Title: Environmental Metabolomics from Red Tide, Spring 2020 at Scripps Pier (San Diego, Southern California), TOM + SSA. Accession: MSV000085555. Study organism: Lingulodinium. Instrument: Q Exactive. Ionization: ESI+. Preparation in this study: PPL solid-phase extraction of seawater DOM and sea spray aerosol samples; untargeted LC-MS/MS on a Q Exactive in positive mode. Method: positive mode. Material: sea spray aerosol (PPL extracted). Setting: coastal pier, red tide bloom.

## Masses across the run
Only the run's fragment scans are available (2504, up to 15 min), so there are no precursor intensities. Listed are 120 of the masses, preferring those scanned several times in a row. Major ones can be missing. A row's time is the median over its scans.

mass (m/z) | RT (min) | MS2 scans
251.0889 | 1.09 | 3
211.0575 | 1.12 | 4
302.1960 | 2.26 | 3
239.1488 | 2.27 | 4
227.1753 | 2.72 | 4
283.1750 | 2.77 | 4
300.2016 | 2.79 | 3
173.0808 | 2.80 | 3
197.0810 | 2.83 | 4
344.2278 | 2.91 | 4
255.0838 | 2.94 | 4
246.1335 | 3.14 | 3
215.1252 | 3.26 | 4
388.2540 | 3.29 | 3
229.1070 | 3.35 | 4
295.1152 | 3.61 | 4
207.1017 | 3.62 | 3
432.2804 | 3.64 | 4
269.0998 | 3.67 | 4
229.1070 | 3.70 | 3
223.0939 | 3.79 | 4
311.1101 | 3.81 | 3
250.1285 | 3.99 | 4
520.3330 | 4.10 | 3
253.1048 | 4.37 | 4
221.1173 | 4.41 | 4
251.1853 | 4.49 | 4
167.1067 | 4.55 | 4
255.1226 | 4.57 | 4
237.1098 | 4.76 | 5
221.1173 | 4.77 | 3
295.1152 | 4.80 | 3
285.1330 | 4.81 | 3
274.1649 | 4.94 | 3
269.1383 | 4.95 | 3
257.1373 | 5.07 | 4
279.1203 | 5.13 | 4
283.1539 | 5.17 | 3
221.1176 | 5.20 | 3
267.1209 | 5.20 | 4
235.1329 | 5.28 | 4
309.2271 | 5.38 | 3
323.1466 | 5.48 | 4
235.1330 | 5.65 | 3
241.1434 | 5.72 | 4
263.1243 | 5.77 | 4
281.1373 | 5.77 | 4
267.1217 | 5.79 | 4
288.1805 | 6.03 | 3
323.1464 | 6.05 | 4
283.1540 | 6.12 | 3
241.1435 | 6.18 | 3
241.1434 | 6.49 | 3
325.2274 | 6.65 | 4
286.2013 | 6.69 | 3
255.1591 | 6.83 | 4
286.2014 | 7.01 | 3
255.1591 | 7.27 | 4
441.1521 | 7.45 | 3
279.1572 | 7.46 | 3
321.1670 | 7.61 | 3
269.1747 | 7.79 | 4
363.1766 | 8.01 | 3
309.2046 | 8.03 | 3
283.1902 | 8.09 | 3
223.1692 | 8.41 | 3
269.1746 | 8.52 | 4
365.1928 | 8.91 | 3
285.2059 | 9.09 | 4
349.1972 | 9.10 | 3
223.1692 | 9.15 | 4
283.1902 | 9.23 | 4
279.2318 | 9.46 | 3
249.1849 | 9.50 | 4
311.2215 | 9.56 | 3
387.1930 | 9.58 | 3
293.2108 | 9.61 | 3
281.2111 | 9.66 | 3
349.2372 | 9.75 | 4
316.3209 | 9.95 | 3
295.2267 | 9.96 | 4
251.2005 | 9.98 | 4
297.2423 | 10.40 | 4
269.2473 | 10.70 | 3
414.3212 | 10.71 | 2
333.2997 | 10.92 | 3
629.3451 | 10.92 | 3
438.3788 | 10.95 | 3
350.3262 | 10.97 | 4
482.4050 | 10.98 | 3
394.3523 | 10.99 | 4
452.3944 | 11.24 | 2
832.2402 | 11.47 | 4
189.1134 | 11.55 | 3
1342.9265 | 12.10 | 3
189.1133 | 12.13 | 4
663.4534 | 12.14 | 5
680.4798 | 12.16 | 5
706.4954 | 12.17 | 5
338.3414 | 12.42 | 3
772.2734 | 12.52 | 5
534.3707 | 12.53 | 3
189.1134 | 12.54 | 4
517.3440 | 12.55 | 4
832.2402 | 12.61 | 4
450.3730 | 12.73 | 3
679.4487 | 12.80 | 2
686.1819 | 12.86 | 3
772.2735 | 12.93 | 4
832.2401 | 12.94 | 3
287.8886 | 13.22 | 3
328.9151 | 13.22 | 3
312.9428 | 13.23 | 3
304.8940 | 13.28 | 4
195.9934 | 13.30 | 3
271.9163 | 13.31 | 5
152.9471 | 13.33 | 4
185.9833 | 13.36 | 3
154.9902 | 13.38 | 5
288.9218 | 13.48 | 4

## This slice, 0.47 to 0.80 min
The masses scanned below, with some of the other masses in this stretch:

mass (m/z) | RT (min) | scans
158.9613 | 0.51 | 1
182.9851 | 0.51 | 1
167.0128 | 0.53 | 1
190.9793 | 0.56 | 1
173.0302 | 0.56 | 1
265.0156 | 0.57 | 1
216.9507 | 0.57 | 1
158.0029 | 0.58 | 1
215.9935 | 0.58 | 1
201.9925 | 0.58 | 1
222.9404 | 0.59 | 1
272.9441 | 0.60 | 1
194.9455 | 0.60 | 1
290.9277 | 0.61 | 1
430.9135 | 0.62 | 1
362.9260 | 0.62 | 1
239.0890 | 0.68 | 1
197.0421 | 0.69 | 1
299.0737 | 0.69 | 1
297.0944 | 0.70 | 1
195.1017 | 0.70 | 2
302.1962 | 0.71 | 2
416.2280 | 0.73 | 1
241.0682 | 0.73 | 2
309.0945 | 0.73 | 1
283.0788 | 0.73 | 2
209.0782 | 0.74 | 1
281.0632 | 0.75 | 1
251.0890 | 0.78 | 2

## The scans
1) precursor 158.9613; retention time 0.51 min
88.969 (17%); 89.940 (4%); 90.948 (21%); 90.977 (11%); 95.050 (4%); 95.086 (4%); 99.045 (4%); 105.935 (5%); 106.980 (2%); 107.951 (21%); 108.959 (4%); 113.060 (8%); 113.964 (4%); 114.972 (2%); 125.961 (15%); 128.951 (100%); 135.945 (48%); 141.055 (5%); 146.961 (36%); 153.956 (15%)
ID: Likely salt cluster ion. Estimated probability 0.80.

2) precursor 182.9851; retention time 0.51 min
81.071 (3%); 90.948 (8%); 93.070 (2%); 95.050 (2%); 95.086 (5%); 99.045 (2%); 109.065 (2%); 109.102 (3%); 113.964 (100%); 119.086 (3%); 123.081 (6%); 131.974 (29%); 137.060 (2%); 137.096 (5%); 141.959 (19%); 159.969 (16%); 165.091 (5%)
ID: Likely inorganic or metal-containing ion. A better scan would help confirm this. Estimated probability 0.78.

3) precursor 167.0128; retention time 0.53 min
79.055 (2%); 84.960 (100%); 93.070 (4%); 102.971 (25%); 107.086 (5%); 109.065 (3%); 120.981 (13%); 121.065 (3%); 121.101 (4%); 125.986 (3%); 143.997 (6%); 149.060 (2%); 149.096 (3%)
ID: Likely inorganic or metal-containing ion. Estimated probability 0.80.

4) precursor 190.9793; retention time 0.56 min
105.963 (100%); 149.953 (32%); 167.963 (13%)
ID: Likely inorganic or metal-containing ion. Estimated probability 0.80.

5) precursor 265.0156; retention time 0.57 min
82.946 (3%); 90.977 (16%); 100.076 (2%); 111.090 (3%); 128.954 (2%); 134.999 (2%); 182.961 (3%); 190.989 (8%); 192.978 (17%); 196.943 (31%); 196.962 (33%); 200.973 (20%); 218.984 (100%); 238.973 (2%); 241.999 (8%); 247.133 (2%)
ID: Likely metal adduct ion. Estimated probability 0.66.

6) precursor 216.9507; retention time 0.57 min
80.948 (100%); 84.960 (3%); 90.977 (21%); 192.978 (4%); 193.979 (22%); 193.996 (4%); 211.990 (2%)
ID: Likely inorganic or metal-containing ion. Estimated probability 0.80.

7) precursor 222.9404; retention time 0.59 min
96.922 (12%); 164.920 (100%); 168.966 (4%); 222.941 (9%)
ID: Likely inorganic or metal-containing ion. Estimated probability 0.65.

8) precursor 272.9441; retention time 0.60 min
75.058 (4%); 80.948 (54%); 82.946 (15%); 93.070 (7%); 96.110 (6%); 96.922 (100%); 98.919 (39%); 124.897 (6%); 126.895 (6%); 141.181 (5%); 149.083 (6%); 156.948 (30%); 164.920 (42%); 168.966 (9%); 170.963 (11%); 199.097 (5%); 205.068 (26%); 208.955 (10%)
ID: Likely inorganic or metal-containing ion. Estimated probability 0.80.

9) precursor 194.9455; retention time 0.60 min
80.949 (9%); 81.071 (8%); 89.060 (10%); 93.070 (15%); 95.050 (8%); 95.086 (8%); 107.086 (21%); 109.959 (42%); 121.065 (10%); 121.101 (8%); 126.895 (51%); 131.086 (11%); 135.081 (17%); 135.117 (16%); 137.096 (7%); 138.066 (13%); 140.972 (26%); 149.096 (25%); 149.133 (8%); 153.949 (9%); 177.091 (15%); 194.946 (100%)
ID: Likely inorganic or metal-containing ion. A better scan would help confirm this. Estimated probability 0.78.

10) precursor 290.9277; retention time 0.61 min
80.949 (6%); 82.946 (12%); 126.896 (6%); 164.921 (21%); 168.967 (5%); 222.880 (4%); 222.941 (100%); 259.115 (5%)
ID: Likely inorganic or metal-containing ion. Estimated probability 0.80.

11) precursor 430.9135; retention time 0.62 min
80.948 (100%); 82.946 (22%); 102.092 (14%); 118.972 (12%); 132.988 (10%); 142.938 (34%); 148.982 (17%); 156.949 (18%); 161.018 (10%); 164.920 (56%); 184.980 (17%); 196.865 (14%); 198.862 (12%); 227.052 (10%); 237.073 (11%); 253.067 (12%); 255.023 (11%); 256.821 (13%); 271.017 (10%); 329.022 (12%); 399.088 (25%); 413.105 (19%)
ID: Likely salt cluster ion. A better scan would help confirm this. Estimated probability 0.78.

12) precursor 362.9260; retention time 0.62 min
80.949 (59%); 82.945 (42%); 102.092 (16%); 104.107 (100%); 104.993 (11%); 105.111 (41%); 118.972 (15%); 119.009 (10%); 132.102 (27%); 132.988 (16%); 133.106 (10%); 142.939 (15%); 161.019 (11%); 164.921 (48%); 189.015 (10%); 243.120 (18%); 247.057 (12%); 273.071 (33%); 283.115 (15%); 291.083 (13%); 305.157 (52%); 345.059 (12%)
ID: Likely salt cluster ion. A better scan would help confirm this. Estimated probability 0.92.

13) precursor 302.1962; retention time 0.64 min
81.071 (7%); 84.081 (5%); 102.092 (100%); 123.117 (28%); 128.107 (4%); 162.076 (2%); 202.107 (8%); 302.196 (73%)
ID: C15H28NO5+; most likely C15H27NO5 as [M+H]+. No structure assigned. Estimated probability 0.96.
Ranked candidates for C15H27NO5 [M+H]+: CC1(C)CC(OC(=O)CCC(=O)O)CC(C)(C)N1CCO, p=55%; CC1(C)CC(O)CC(C)(C)N1CCOC(=O)CCC(=O)O, p=7%; CCON1C(C)(C)CC(OC(=O)CCC(=O)O)CC1(C)C, p=3%; none of these, p=35%
Fragment ions: 81.071 = C6H9+; 84.081 = C5H10N+; 102.092 = C5H12NO+; 123.117 = C9H15+; 202.107 = C9H16NO4+; 302.196 = C15H28NO5+ precursor

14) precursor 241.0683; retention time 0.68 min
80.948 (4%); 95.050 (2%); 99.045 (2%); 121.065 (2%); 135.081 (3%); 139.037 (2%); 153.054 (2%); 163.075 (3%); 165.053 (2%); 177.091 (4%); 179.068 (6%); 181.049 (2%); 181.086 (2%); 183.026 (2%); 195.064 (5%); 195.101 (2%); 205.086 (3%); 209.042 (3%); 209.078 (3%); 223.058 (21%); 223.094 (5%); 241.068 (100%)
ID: C9H14NaO6+; most likely C9H14O6 as [M+Na]+. No structure assigned. Estimated probability 0.93.
Fragment ions: 95.050 = C6H7O+; 99.045 = C5H7O2+; 121.065 = C8H9O+; 139.037 = C5H8NaO3+; 153.054 = C8H9O3+; 165.053 = C7H10NaO3+ (loss of C2H4O3); 179.068 = C8H12NaO3+ (loss of CH2O3); 183.026 = C6H8NaO5+ (loss of C3H6O); 195.064 = C8H12NaO4+ (loss of CH2O2); 209.042 = C8H10NaO5+ (loss of CH4O); 223.058 = C9H12NaO5+ (loss of H2O); 241.068 = C9H14NaO6+ precursor

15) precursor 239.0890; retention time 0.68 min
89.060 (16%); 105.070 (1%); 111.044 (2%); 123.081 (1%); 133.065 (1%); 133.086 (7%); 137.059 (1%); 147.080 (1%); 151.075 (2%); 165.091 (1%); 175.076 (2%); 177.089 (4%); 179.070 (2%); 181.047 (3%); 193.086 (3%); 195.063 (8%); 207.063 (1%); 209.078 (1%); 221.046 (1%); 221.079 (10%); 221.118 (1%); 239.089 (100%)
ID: C10H16NaO5+; most likely C10H16O5 as [M+Na]+. No structure assigned. A better scan would help confirm this. Estimated probability 0.87.
Fragment ions: 89.060 = C4H9O2+; 105.070 = C8H9+; 111.044 = C6H7O2+; 133.065 = C9H9O+; 147.080 = C10H11O+; 165.091 = C10H13O2+; 177.089 = C9H14NaO2+ (loss of CH2O3); 179.070 = C10H11O3+; 181.047 = C7H10NaO4+ (loss of C3H6O); 195.063 = C8H12NaO4+ (loss of C2H4O); 207.063 = C9H12NaO4+ (loss of CH4O); 209.078 = C9H14NaO4+ (loss of CH2O); 221.079 = C10H14NaO4+ (loss of H2O); 239.089 = C10H16NaO5+ precursor

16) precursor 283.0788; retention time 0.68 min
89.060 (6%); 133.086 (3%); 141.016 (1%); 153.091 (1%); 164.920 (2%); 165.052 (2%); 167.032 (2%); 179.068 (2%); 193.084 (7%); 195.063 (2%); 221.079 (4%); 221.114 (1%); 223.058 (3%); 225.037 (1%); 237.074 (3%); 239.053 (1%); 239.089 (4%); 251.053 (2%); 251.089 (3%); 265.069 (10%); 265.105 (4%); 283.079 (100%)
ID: The ion is C11H16NaO7+. Estimated probability 0.96.
Fragment ions: 89.060 = C4H9O2+; 141.016 = C4H6NaO4+; 153.091 = C9H13O2+; 165.052 = C7H10NaO3+; 167.032 = C6H8NaO4+; 179.068 = C8H12NaO3+; 193.084 = C9H14NaO3+ (loss of C2H2O4); 195.063 = C8H12NaO4+ (loss of C3H4O3); 221.079 = C10H14NaO4+ (loss of CH2O3); 223.058 = C9H12NaO5+ (loss of C2H4O2); 225.037 = C8H10NaO6+ (loss of C3H6O); 237.074 = C10H14NaO5+ (loss of CH2O2); 239.053 = C9H12NaO6+ (loss of C2H4O); 239.089 = C10H16NaO5+ (loss of CO2); 251.053 = C10H12NaO6+ (loss of CH4O); 265.069 = C11H14NaO6+ (loss of H2O); 283.079 = C11H16NaO7+ precursor

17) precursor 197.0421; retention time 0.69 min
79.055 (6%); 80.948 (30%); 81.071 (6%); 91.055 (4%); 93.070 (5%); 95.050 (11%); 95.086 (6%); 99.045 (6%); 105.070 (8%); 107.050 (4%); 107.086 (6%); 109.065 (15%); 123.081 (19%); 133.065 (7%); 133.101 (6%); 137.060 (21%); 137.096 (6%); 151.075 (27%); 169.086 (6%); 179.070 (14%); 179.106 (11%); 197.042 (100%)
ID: Ion formula probably C7H10NaO5+.

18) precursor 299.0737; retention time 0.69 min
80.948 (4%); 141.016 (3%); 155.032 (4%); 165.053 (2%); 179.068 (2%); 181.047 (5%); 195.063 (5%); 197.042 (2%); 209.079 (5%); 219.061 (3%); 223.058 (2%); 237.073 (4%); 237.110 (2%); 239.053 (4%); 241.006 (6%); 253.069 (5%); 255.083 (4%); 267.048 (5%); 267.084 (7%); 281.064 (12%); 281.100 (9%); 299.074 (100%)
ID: C11H16NaO8+; most likely C11H16O8 as [M+Na]+. No structure assigned. Estimated probability 0.93.
Fragment ions: 141.016 = C4H6NaO4+; 155.032 = C5H8NaO4+; 165.053 = C7H10NaO3+; 179.068 = C8H12NaO3+; 181.047 = C7H10NaO4+; 195.063 = C8H12NaO4+; 197.042 = C7H10NaO5+; 209.079 = C9H14NaO4+ (loss of C2H2O4); 223.058 = C9H12NaO5+ (loss of C2H4O3); 237.073 = C10H14NaO5+ (loss of CH2O3); 239.053 = C9H12NaO6+ (loss of C2H4O2); 253.069 = C10H14NaO6+ (loss of CH2O2); 267.048 = C10H12NaO7+ (loss of CH4O); 281.064 = C11H14NaO7+ (loss of H2O); 299.074 = C11H16NaO8+ precursor

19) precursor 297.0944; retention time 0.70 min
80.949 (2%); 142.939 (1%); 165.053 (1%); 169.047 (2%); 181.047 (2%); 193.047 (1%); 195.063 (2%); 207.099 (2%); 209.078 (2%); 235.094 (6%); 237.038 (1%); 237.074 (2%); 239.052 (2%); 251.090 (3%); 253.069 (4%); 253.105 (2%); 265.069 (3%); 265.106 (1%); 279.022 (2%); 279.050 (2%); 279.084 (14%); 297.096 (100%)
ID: C12H18NaO7+; most likely C12H18O7 as [M+Na]+. No structure assigned. Estimated probability 0.94.
Fragment ions: 165.053 = C7H10NaO3+; 169.047 = C6H10NaO4+; 181.047 = C7H10NaO4+; 193.047 = C8H10NaO4+; 195.063 = C8H12NaO4+; 209.078 = C9H14NaO4+ (loss of C3H4O3); 235.094 = C11H16NaO4+ (loss of CH2O3); 237.038 = C9H10NaO6+ (loss of C3H8O); 237.074 = C10H14NaO5+ (loss of C2H4O2); 239.052 = C9H12NaO6+ (loss of C3H6O); 251.090 = C11H16NaO5+ (loss of CH2O2); 253.069 = C10H14NaO6+ (loss of C2H4O); 253.105 = C11H18NaO5+ (loss of CO2); 265.069 = C11H14NaO6+ (loss of CH4O); 279.084 = C12H16NaO6+ (loss of H2O); 297.096 = C12H18NaO7+ precursor

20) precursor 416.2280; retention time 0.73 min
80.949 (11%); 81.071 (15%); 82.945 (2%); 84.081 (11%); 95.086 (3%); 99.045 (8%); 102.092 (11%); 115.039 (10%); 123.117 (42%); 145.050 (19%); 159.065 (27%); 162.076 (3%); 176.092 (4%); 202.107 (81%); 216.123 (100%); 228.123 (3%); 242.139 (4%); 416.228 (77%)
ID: C20H34NO8+; most likely C20H33NO8 as [M+H]+. No structure assigned. Estimated probability 0.95.
Fragment ions: 81.071 = C6H9+; 84.081 = C5H10N+; 99.045 = C5H7O2+; 102.092 = C5H12NO+; 115.039 = C5H7O3+; 123.117 = C9H15+; 145.050 = C6H9O4+; 159.065 = C7H11O4+; 176.092 = C7H14NO4+; 202.107 = C9H16NO4+; 216.123 = C10H18NO4+; 416.228 = C20H34NO8+ precursor

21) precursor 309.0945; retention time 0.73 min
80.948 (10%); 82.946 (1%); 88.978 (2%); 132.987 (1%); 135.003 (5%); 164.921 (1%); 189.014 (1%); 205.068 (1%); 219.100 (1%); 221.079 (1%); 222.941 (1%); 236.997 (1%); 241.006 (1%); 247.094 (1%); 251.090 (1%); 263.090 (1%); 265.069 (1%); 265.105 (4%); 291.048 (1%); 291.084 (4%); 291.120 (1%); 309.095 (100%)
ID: Neutral losses: H2O to 291.084, CO2 to 265.105. Formula: undetermined. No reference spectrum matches.

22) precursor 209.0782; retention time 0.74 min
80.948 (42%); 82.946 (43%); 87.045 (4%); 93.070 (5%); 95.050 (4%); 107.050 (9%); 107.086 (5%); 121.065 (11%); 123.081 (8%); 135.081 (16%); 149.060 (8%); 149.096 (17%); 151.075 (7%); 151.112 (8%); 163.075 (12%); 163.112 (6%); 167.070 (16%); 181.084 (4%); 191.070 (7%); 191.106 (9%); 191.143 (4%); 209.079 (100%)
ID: Ion formula probably C9H14NaO4+.

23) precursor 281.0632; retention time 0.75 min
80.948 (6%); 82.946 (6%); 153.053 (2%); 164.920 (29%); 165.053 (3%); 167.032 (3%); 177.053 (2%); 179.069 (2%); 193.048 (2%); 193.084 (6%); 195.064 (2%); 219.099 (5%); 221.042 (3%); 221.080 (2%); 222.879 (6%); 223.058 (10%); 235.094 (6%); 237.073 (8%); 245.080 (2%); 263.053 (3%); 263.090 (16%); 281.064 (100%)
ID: The ion is C11H14NaO7+. Another ion of the same compound would help confirm this.

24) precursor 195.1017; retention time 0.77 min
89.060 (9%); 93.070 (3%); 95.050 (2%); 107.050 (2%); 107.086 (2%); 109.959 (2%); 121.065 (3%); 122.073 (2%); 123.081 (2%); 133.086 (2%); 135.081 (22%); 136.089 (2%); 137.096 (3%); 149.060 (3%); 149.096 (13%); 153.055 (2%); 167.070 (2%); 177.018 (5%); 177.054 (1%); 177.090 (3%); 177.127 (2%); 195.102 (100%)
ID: The ion is C11H15O3+. Estimated probability 1.00.
Fragment ions: 93.070 = C7H9+; 95.050 = C6H7O+; 107.050 = C7H7O+ (loss of C4H8O2); 107.086 = C8H11+ (loss of C3H4O3); 121.065 = C8H9O+ (loss of C3H6O2); 136.089 = C9H12O+•; 149.060 = C9H9O2+ (loss of C2H6O); 153.055 = C8H9O3+ (loss of C3H6); 167.070 = C9H11O3+ (loss of C2H4); 177.090 = C11H13O2+ (loss of H2O); 195.102 = C11H15O3+ precursor

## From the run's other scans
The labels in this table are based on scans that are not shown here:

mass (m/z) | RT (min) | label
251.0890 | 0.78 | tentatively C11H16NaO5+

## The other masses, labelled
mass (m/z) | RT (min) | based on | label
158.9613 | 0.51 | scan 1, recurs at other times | probably a salt cluster ion (perhaps background, or a peak's tail)
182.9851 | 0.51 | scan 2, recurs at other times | probably an inorganic or metal-containing ion (perhaps background, or a peak's tail)
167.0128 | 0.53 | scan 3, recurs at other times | probably an inorganic or metal-containing ion (perhaps background, or a peak's tail)
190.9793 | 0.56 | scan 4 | probably an inorganic or metal-containing ion
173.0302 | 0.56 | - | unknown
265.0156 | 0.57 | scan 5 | probably a metal adduct ion
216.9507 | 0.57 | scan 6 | probably an inorganic or metal-containing ion
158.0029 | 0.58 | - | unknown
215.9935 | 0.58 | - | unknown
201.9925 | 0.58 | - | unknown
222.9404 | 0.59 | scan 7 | probably an inorganic or metal-containing ion
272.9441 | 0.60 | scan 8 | probably an inorganic or metal-containing ion
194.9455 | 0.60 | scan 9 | probably an inorganic or metal-containing ion
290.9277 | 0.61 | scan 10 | probably an inorganic or metal-containing ion
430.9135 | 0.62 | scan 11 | probably a salt cluster ion
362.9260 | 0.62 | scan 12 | probably a salt cluster ion
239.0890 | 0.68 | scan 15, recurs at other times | probably C10H16O5 [M+Na]+ (perhaps background, or a peak's tail)
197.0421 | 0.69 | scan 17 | tentatively C7H10NaO5+
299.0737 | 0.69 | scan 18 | probably C11H16O8 [M+Na]+
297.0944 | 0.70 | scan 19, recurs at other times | probably C12H18O7 [M+Na]+ (perhaps background, or a peak's tail)
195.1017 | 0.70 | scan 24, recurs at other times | C11H15O3+ (perhaps background, or a peak's tail)
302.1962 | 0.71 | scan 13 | probably C15H27NO5 [M+H]+
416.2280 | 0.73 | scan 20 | probably C20H33NO8 [M+H]+
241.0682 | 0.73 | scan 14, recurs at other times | probably C9H14O6 [M+Na]+ (perhaps background, or a peak's tail)
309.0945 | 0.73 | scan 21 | unknown
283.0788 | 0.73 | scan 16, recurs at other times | C11H16NaO7+ (perhaps background, or a peak's tail)
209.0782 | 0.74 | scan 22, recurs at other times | tentatively C9H14NaO4+ (perhaps background, or a peak's tail)
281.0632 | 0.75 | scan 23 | probably C11H14NaO7+